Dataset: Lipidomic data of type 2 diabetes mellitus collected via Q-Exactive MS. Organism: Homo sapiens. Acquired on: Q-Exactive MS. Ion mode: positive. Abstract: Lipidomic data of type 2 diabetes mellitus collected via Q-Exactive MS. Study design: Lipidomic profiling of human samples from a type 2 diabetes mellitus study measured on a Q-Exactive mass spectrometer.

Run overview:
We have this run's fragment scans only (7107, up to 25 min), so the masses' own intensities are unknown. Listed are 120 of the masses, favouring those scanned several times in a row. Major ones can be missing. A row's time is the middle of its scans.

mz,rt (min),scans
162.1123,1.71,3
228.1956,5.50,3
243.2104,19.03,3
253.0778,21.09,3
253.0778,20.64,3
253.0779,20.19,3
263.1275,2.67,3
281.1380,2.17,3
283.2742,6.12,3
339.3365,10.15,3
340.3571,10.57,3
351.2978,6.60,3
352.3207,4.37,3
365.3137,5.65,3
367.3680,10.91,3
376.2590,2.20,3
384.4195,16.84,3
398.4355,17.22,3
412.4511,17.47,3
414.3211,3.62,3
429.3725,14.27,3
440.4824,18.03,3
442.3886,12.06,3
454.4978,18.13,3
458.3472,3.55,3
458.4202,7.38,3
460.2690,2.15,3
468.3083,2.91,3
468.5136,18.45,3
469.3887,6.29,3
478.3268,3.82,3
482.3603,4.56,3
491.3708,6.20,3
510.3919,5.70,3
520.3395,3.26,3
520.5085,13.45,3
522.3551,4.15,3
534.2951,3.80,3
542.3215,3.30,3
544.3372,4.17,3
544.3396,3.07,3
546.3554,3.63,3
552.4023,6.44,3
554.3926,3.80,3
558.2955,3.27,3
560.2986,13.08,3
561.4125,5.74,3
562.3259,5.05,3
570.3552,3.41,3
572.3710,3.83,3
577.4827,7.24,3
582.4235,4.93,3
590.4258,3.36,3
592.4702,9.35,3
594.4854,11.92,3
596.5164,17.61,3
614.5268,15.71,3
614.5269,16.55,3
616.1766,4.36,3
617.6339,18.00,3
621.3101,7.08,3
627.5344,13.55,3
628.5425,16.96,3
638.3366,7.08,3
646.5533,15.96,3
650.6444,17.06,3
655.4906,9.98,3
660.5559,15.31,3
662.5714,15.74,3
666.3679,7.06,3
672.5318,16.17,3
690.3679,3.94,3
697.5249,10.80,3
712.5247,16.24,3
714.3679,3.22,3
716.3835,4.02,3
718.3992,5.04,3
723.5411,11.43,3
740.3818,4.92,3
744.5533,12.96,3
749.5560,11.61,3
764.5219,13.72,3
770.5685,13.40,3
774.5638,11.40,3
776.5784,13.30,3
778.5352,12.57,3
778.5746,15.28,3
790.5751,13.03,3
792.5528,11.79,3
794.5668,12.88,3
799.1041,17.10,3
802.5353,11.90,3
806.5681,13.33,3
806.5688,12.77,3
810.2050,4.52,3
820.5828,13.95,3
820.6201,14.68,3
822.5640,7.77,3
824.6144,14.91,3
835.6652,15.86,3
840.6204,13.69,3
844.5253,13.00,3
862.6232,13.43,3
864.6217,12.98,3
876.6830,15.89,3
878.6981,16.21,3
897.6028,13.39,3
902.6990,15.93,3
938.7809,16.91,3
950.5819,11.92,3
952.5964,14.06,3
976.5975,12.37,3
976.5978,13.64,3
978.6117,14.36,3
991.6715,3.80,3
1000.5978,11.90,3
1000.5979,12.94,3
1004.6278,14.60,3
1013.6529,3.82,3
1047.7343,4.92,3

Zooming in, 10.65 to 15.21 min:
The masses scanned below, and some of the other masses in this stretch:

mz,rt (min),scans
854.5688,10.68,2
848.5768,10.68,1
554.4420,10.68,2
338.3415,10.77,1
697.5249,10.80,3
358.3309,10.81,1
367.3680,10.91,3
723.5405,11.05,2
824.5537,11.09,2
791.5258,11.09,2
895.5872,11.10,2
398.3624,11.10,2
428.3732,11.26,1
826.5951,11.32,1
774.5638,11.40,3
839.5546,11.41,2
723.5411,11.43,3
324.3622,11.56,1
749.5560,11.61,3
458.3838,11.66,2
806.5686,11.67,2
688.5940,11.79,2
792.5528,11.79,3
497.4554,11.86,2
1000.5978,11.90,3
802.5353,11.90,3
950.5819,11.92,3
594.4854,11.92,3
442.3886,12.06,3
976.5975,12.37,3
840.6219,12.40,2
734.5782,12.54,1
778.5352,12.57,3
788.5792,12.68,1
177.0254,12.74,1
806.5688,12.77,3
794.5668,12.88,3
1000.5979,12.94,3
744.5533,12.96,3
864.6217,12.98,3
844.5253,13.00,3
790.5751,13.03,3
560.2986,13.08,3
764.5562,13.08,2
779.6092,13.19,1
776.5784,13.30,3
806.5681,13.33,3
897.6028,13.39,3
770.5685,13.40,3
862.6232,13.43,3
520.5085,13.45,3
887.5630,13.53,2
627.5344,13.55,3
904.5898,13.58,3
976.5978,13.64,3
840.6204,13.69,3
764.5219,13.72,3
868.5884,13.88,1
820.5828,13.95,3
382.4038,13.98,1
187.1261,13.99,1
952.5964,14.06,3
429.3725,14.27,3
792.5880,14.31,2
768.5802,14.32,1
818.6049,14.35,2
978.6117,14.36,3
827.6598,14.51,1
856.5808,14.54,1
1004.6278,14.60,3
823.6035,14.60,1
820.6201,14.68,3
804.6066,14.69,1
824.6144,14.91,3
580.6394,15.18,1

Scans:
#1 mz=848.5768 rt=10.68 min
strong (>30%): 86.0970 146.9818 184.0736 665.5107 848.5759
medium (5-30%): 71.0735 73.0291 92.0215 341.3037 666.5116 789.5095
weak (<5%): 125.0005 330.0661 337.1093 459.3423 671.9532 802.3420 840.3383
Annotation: Tentative composition C46H84NNaO9P+.

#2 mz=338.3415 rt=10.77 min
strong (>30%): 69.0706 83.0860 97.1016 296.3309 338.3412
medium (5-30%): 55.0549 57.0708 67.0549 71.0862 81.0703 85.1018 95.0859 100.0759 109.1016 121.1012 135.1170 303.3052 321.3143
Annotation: C22H44NO+; most likely C22H43NO as [M+H]+. No structure assigned.
Assigned peaks:
55.0549 C4H7+
57.0708 C4H9+
67.0549 C5H7+
69.0706 C5H9+
71.0862 C5H11+
81.0703 C6H9+
83.0860 C6H11+
85.1018 C6H13+
95.0859 C7H11+
97.1016 C7H13+
100.0759 C5H10NO+
109.1016 C8H13+
121.1012 C9H13+
135.1170 C10H15+
303.3052 C22H39+ loss of H2O + NH3
338.3412 C22H44NO+ precursor

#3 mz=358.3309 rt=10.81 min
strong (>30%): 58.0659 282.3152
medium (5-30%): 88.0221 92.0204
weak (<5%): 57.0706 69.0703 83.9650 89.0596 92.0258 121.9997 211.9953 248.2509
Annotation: Composition C21H44NO3+; not identified further.

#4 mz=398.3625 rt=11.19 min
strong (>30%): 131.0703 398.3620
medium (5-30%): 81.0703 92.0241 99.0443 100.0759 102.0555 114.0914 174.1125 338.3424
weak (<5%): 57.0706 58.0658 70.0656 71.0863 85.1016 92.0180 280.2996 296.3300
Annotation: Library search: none. Formula candidates: C24H48NO3+, score 0.88. Top candidate: [M+H]+ of C24H47NO3. Under C24H48NO3+: peaks explained: 338.3424 C22H44NO+, 174.1125 C8H16NO3+, 131.0703 C6H11O3+, 114.0914 C6H12NO+, 102.0555 C4H8NO2+, 100.0759 C5H10NO+, 99.0443 C5H7O2+, 85.1016 C6H13+, 81.0703 C6H9+, 71.0863 C5H11+, 70.0656 C4H8N+, 58.0658 C3H8N+, 57.0706 C4H9+. Mass differences fit C2H4O2 to 338.3424.

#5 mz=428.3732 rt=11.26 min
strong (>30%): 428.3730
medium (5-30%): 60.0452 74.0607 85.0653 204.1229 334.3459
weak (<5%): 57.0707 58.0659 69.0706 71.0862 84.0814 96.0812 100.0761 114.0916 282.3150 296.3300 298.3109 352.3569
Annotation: Composition C25H50NO4+; not identified further.
Assigned peaks:
57.0707 C4H9+
58.0659 C3H8N+
60.0452 C2H6NO+
69.0706 C5H9+
71.0862 C5H11+
74.0607 C3H8NO+
84.0814 C5H10N+
85.0653 C5H9O+
96.0812 C6H10N+
100.0761 C5H10NO+
114.0916 C6H12NO+
204.1229 C9H18NO4+
298.3109 C19H40NO+ loss of C6H10O3
428.3730 C25H50NO4+ precursor

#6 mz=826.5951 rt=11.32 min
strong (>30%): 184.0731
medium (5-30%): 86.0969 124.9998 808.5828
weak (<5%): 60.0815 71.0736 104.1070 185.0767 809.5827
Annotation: C46H85NO9P+; most likely C46H84NO9P as [M+H]+. No structure assigned. Class: Glycerophospholipids.
Assigned peaks:
86.0969 C5H12N+
124.9998 C2H6O4P+
184.0731 C5H15NO4P+

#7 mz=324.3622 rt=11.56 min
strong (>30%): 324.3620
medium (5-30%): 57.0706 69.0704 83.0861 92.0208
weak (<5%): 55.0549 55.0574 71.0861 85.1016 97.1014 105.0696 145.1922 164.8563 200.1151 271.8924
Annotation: Composition C22H46N+; not identified further.
Assigned peaks:
55.0549 C4H7+
57.0706 C4H9+
69.0704 C5H9+
71.0861 C5H11+
83.0861 C6H11+
85.1016 C6H13+
97.1014 C7H13+
324.3620 C22H46N+ precursor

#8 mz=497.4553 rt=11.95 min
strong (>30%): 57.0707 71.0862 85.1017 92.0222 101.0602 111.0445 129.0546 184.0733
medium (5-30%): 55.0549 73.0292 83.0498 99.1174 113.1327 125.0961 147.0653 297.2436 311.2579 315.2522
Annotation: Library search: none. Formula: undetermined. Low-mass fragments fit 129.0546 C6H9O3+, 125.0961 C8H13O+, 113.1327 C8H17+, 111.0445 C6H7O2+, 101.0602 C5H9O2+, 99.1174 C7H15+, 85.1017 C6H13+, 83.0498 C5H7O+, 71.0862 C5H11+, 55.0549 C4H7+.

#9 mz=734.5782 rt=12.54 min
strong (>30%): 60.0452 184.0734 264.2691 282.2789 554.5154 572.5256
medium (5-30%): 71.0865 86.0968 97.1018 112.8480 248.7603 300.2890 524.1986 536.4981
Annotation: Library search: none. Formula: undetermined. Mass differences fit C6H12O6 to 554.5154. Low-mass fragments fit 97.1018 C7H13+, 86.0968 C5H12N+.

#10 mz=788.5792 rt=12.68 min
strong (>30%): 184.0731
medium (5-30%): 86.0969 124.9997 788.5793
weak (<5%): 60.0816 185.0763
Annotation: Tentative composition C43H83NO9P+.
Assigned peaks:
86.0969 C5H12N+
124.9997 C2H6O4P+
184.0731 C5H15NO4P+
788.5793 C43H83NO9P+ precursor

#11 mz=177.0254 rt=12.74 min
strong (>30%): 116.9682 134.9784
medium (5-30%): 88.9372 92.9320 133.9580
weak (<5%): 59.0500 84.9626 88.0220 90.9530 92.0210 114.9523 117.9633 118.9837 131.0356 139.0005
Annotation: Likely inorganic or metal-containing ion.

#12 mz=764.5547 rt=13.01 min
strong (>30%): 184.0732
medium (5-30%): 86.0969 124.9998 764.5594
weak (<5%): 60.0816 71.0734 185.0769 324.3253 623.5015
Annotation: Probably PC O-36:6, C44H78NO7P, as [M+H]+.
Assigned peaks:
86.0969 C5H12N+
124.9998 C2H6O4P+
184.0732 C5H15NO4P+
764.5594 C44H79NO7P+ precursor

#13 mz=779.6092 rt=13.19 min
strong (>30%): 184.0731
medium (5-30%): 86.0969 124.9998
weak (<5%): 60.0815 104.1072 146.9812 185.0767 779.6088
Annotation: A weak lead: SM 40:5;O2, C45H83N2O6P, [M+H]+.
Assigned peaks:
60.0815 C3H10N+
86.0969 C5H12N+
124.9998 C2H6O4P+
184.0731 C5H15NO4P+
779.6088 C45H84N2O6P+ precursor

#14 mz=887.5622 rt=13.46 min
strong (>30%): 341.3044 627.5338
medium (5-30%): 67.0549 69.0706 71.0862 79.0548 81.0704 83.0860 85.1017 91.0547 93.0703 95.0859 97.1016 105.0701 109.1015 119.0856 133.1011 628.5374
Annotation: Tentative composition C47H84O13P+.

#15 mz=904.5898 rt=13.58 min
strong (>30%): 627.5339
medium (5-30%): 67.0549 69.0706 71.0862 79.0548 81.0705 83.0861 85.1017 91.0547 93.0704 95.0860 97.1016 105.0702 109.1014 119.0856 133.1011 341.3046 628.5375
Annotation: PI 38:4, C47H83O13P, [M+NH4]+; phosphatidylinositol by its class-specific fragments.
Assigned peaks:
67.0549 C5H7+
69.0706 C5H9+
71.0862 C5H11+
79.0548 C6H7+
81.0705 C6H9+
83.0861 C6H11+
85.1017 C6H13+
91.0547 C7H7+
93.0704 C7H9+
95.0860 C7H11+
97.1016 C7H13+
105.0702 C8H9+
109.1014 C8H13+
119.0856 C9H11+
133.1011 C10H13+

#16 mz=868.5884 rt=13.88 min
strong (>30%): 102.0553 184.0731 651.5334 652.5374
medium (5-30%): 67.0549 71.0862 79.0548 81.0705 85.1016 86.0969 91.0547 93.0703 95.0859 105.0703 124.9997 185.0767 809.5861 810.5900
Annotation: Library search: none. Formula: undetermined. Low-mass fragments fit 105.0703 C8H9+, 102.0553 C4H8NO2+, 95.0859 C7H11+, 93.0703 C7H9+, 91.0547 C7H7+, 86.0969 C5H12N+, 85.1016 C6H13+, 81.0705 C6H9+, 79.0548 C6H7+, 71.0862 C5H11+, 67.0549 C5H7+.

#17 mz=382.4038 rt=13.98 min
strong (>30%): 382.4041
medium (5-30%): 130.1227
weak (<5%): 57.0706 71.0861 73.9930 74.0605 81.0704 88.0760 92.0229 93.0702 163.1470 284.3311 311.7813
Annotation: Composition C25H52NO+; not identified further.
Assigned peaks:
57.0706 C4H9+
71.0861 C5H11+
74.0605 C3H8NO+
81.0704 C6H9+
88.0760 C4H10NO+
93.0702 C7H9+
130.1227 C7H16NO+
284.3311 C19H42N+ loss of C6H10O
382.4041 C25H52NO+ precursor

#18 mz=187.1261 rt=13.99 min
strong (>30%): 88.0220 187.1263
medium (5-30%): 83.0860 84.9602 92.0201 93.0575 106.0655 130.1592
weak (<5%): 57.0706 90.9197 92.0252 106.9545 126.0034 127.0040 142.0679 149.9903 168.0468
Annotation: Tentatively 3-cyclohexyl-1,1-dimethylthiourea, CN(C)C(=S)NC1CCCCC1 or a related isomer (C9H18N2S, [M+H]+).
Possible structures for C9H18N2S [M+H]+ (probability):
3-cyclohexyl-1,1-dimethylthiourea, CN(C)C(=S)NC1CCCCC1 (36%)
other (64%)
Assigned peaks:
83.0860 C6H11+ loss of C3H8N2S
88.0220 C3H6NS+ loss of C6H13N
187.1263 C9H19N2S+ precursor

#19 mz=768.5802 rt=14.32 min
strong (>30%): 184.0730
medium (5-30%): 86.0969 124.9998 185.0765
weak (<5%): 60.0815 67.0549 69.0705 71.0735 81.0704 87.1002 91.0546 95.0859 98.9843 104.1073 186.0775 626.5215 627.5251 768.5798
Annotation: Tentative composition C44H81NO7P+. Class: Glycerophospholipids. The selected precursor is its M+2 isotope peak.

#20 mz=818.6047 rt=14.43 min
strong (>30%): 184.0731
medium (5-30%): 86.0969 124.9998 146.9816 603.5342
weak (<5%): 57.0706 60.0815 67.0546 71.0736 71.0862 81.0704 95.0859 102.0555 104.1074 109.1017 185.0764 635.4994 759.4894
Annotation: C48H85NO7P+; most likely C48H84NO7P as [M+H]+. No structure assigned. Class: Glycerophospholipids.
Assigned peaks:
86.0969 C5H12N+
124.9998 C2H6O4P+
184.0731 C5H15NO4P+

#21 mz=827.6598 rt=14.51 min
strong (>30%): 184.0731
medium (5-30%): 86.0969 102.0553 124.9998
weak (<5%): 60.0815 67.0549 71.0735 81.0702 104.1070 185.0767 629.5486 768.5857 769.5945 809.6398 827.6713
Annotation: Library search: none. Formula: undetermined. Low-mass fragments fit 102.0553 C4H8NO2+, 86.0969 C5H12N+.

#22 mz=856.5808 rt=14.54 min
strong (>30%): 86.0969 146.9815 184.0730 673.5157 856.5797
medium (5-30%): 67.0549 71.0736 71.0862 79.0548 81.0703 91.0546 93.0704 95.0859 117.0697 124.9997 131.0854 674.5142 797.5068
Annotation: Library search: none. Formula: undetermined. Low-mass fragments fit 131.0854 C10H11+, 117.0697 C9H9+, 95.0859 C7H11+, 93.0704 C7H9+, 91.0546 C7H7+, 86.0969 C5H12N+, 81.0703 C6H9+, 79.0548 C6H7+, 71.0862 C5H11+, 67.0549 C5H7+.

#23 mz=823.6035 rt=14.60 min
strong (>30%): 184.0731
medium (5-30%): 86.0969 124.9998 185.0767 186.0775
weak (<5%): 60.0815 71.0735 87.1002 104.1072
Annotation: Tentative composition C47H85NO8P+.

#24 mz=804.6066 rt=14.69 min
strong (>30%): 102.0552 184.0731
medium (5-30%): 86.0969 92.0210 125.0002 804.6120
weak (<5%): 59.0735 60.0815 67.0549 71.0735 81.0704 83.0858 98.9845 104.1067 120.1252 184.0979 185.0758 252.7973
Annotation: C44H87NO9P+; most likely C44H86NO9P as [M+H]+. No structure assigned. Class: Glycerophospholipids.
Assigned peaks:
86.0969 C5H12N+
102.0552 C4H8NO2+
125.0002 C2H6O4P+
184.0731 C5H15NO4P+
804.6120 C44H87NO9P+ precursor

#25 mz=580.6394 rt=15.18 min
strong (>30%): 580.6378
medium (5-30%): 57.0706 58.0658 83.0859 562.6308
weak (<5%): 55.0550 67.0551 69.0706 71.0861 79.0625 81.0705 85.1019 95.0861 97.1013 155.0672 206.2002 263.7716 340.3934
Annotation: C39H82NO+; most likely C39H81NO as [M+H]+. No structure assigned.
Assigned peaks:
55.0550 C4H7+
57.0706 C4H9+
58.0658 C3H8N+
67.0551 C5H7+
69.0706 C5H9+
71.0861 C5H11+
81.0705 C6H9+
83.0859 C6H11+
85.1019 C6H13+
95.0861 C7H11+
97.1013 C7H13+
562.6308 C39H80N+ loss of H2O
580.6378 C39H82NO+ precursor

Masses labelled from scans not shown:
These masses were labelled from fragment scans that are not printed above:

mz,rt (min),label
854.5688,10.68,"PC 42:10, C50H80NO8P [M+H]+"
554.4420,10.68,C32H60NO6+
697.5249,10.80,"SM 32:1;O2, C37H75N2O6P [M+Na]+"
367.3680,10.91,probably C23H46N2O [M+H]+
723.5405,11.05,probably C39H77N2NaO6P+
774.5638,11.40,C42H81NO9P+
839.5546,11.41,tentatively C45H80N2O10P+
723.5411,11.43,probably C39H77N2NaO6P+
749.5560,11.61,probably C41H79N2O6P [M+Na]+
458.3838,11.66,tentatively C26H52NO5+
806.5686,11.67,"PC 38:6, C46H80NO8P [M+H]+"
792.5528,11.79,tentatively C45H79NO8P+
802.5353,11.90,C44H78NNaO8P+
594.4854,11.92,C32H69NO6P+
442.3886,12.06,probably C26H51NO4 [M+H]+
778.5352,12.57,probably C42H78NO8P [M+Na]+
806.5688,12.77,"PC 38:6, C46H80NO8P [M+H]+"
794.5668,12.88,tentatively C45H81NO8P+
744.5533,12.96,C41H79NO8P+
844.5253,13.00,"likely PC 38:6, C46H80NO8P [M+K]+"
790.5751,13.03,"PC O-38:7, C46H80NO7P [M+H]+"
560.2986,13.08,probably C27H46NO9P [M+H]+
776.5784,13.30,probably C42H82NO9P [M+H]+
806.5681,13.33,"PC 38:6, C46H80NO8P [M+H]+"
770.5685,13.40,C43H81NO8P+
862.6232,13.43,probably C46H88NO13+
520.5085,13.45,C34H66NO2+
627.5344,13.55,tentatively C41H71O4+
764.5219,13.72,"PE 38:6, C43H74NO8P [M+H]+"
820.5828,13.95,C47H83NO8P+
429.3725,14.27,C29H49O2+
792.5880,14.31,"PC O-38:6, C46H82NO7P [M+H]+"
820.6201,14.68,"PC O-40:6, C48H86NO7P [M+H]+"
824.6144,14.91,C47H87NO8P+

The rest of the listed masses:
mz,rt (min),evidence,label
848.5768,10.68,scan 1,tentatively C46H84NNaO9P+
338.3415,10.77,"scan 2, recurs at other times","probably C22H43NO [M+H]+ (perhaps background, or a peak's tail)"
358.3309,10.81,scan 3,probably C21H44NO3+
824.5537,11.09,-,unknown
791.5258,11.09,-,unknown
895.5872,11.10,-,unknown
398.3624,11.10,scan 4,unknown
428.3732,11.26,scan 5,C25H50NO4+
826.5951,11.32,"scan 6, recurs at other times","probably C46H84NO9P [M+H]+ (perhaps background, or a peak's tail)"
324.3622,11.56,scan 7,C22H46N+
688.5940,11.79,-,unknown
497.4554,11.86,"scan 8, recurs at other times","unknown (perhaps background, or a peak's tail)"
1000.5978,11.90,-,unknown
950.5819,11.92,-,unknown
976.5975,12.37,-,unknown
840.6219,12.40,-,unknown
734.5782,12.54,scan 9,unknown
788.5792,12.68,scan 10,tentatively C43H83NO9P+
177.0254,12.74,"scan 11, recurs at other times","probably an inorganic or metal-containing ion (perhaps background, or a peak's tail)"
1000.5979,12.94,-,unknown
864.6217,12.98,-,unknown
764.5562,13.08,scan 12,"likely PC O-36:6, C44H78NO7P [M+H]+"
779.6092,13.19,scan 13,"tentatively SM 40:5;O2, C45H83N2O6P [M+H]+"
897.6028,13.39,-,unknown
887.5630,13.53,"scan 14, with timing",probably [M+H]+ of the molecule that gives 904.5898 (PI 38:4)
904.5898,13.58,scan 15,"PI 38:4, C47H83O13P [M+NH4]+"
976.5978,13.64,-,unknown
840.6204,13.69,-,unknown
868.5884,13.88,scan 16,unknown
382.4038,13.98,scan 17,C25H52NO+
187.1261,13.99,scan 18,"tentatively 3-cyclohexyl-1,1-dimethylthiourea or an isomer, C9H18N2S [M+H]+"
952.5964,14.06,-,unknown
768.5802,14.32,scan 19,perhaps an isotope peak of C44H81NO7P+
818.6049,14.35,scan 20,probably C48H84NO7P [M+H]+
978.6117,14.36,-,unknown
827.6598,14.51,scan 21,unknown
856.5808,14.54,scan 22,unknown
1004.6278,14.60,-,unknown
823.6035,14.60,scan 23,perhaps an isotope peak of C47H85NO8P+
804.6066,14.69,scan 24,probably C44H86NO9P [M+H]+
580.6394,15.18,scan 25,probably C39H81NO [M+H]+

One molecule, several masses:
- At 13.58 min, 2 masses probably come from one molecule, PI 38:4 (C47H83O13P): 904.5898 [M+NH4]+ and 887.5630 [M+H]+.